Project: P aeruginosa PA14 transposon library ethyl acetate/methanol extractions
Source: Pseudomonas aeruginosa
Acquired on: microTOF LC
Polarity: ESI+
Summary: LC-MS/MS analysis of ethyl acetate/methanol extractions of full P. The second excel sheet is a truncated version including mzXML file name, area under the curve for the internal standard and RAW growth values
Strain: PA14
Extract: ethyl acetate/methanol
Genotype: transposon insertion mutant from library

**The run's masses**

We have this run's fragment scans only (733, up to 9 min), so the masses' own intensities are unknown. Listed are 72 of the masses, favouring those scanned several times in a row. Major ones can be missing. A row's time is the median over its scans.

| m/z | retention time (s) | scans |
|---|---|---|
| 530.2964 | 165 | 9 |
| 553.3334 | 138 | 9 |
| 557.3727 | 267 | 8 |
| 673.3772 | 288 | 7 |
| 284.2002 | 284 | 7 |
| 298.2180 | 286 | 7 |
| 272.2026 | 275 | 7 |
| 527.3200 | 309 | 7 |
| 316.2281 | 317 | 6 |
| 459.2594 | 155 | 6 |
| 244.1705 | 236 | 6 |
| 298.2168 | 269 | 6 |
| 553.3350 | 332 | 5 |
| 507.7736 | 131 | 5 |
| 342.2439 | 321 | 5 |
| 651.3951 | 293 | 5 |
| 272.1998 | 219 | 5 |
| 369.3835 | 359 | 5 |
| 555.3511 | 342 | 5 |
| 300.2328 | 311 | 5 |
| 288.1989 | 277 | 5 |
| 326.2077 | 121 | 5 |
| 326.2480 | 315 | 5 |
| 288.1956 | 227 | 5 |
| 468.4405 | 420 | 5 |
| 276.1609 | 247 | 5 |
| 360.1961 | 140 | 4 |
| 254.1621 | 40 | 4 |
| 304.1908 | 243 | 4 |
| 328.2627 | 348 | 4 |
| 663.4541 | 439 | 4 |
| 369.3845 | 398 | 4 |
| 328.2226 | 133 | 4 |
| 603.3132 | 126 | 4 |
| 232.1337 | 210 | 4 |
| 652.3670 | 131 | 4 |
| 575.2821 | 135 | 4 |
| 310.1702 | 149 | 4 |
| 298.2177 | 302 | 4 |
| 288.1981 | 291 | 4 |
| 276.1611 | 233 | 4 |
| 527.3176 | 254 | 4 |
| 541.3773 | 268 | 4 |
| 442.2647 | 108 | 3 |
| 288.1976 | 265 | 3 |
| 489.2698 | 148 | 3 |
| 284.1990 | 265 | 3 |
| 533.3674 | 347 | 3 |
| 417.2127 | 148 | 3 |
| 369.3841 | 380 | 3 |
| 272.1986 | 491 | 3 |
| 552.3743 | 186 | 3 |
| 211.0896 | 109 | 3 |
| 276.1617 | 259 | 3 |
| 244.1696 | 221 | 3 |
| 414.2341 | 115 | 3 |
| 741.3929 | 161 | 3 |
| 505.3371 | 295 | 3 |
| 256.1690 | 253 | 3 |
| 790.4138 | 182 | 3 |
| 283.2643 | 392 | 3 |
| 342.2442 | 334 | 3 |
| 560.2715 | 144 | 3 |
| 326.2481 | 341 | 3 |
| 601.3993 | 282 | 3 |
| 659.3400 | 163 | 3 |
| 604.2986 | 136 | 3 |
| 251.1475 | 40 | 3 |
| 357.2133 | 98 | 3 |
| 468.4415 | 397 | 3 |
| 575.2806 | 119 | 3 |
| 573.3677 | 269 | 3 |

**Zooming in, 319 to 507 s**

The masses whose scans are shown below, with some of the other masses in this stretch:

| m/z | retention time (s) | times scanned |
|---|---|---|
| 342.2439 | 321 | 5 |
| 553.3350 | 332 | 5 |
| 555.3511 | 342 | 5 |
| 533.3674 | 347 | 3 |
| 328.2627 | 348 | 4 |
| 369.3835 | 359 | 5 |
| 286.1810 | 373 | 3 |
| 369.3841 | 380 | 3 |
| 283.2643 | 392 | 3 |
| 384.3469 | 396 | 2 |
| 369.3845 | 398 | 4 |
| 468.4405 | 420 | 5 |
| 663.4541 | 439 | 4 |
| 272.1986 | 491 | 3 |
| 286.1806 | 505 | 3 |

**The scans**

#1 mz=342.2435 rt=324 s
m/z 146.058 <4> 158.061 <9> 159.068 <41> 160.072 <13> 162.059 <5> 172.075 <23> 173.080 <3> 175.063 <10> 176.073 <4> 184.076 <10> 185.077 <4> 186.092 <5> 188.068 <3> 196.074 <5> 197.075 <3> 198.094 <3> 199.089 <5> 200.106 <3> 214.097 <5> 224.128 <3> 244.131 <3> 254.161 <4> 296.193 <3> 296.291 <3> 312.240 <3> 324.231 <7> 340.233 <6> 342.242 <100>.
C22H32NO2+; most likely C22H31NO2 as [M+H]+. No structure assigned. (p = 0.93). Likely class: Quinolines and derivatives.
Peak formulas, by exact mass: 158.061: C10H8NO+ (loss of C12H24O); 172.075: C11H10NO+ (loss of C11H22O); 184.076: C12H10NO+ (loss of C10H22O); 186.092: C12H12NO+ (loss of C10H20O); 200.106: C13H14NO+ (loss of C9H18O); 244.131: C15H18NO2+ (loss of C7H14); 324.231: C22H30NO+ (loss of H2O); 342.242: C22H32NO2+ (precursor)

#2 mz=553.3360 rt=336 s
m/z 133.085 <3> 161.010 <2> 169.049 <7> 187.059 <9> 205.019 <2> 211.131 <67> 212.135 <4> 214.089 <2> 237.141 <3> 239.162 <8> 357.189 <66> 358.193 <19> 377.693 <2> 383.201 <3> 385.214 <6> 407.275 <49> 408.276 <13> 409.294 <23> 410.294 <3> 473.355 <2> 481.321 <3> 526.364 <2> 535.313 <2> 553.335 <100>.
C28H50NaO9+; most likely C28H50O9 as [M+Na]+. No structure assigned. (p = 0.95). Likely class: Fatty Acyls.
Structure candidates for C28H50O9 [M+Na]+, most likely first: 0.12 CCCCCCC=CCC(CC(=O)OC(CCCCCCC)CC(=O)O)OC1OC(C)C(O)C(O)C1O; 0.11 CCCCCCCC=CC(CC(=O)O)OC(=O)CC(CCCCCCC)OC1OC(C)C(O)C(O)C1O (in silico); 0.77 none of these
Peak formulas, by exact mass: 133.085: C6H13O3+; 383.201: C18H32NaO7+ (loss of C10H18O2); 407.275: C22H40NaO5+ (loss of C6H10O4); 553.335: C28H50NaO9+ (precursor)

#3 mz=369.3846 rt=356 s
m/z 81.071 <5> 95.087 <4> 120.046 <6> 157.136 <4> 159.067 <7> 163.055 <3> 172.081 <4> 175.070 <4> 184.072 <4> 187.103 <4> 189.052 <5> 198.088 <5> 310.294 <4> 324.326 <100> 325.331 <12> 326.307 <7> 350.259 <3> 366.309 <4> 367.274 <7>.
Composition C23H49N2O+; not identified further. (p = 0.92).
Structure candidates for C23H48N2O [M+H]+, most likely first: 0.36 Stearamidopropyl dimethylamine, CCCCCCCCCCCCCCCCCC(=O)NCCCN(C)C; 0.14 N-[3-(dimethylamino)propyl]-16-methylheptadecanamide, CC(C)CCCCCCCCCCCCCCC(=O)NCCCN(C)C; 0.04 N-[1-(dimethylamino)propan-2-yl]octadecanamide, CCCCCCCCCCCCCCCCCC(=O)NC(C)CN(C)C; 0.46 none of these
Peak formulas, by exact mass: 81.071: C6H9+; 95.087: C7H11+; 324.326: C21H42NO+ (loss of C2H7N)

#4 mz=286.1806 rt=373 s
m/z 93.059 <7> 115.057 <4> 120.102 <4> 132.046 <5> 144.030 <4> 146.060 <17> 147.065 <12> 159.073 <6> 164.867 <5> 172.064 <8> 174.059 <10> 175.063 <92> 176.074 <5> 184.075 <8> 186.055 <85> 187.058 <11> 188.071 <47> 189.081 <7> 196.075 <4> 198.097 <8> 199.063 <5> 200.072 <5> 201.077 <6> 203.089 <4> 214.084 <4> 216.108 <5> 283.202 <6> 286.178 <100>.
C18H24NO2+; most likely C18H23NO2 as [M+H]+. No structure assigned. (p = 0.92). Likely class: Quinolines and derivatives.
Peak formulas, by exact mass: 120.102: C5H14NO2+ (loss of C13H10); 132.046: C8H6NO+ (loss of C10H18O); 146.060: C9H8NO+ (loss of C9H16O); 184.075: C12H10NO+ (loss of C6H14O); 186.055: C11H8NO2+ (loss of C7H16); 188.071: C11H10NO2+ (loss of C7H14); 200.072: C12H10NO2+ (loss of C6H14); 214.084: C13H12NO2+ (loss of C5H12); 286.178: C18H24NO2+ (precursor)

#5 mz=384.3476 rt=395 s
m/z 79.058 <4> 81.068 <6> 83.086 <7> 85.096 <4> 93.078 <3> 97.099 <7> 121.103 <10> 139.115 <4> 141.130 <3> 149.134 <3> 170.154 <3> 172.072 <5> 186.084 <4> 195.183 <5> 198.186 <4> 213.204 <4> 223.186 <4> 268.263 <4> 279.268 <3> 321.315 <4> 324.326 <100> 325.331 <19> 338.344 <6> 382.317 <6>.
Composition C23H46NO3+; not identified further. (p = 0.95).
Peak formulas, by exact mass: 81.068: C6H9+; 83.086: C6H11+; 121.103: C9H13+; 321.315: C22H41O+ (loss of CH5NO2); 324.326: C21H42NO+ (loss of C2H4O2); 338.344: C22H44NO+ (loss of CH2O2)

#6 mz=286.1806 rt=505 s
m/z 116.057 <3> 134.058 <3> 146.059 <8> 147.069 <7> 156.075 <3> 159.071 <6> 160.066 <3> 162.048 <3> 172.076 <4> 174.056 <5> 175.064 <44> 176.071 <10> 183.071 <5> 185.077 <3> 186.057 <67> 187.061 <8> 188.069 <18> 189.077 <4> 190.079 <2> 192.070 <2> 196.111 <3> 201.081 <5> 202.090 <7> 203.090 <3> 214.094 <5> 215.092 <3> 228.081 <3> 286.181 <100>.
C18H24NO2+; most likely C18H23NO2 as [M+H]+. No structure assigned. (p = 0.94). Likely class: Quinolines and derivatives.
Peak formulas, by exact mass: 146.059: C9H8NO+ (loss of C9H16O); 172.076: C11H10NO+ (loss of C7H14O); 174.056: C10H8NO2+ (loss of C8H16); 176.071: C10H10NO2+ (loss of C8H14); 186.057: C11H8NO2+ (loss of C7H16); 188.069: C11H10NO2+ (loss of C7H14); 196.111: C14H14N+ (loss of C4H10O2); 286.181: C18H24NO2+ (precursor)

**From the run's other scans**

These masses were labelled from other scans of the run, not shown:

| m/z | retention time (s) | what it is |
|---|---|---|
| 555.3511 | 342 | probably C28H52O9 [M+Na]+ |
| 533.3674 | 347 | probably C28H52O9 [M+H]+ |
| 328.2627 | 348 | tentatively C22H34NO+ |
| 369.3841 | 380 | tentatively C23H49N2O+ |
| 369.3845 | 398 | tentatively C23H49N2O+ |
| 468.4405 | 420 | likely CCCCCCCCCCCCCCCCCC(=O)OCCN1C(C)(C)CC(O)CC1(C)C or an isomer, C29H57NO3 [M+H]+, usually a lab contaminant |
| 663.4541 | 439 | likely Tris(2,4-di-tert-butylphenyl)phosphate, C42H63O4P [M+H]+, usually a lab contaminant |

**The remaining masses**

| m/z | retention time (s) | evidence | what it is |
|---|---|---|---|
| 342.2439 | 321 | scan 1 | probably C22H31NO2 [M+H]+ |
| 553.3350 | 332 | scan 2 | probably C28H50O9 [M+Na]+ |
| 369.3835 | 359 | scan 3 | C23H49N2O+ |
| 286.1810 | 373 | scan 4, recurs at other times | probably C18H23NO2 [M+H]+ (perhaps background, or a peak's tail) |
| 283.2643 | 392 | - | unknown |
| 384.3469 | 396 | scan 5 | C23H46NO3+ |
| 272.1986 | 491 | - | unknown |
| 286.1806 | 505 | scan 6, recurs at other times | probably C18H23NO2 [M+H]+ (perhaps background, or a peak's tail) |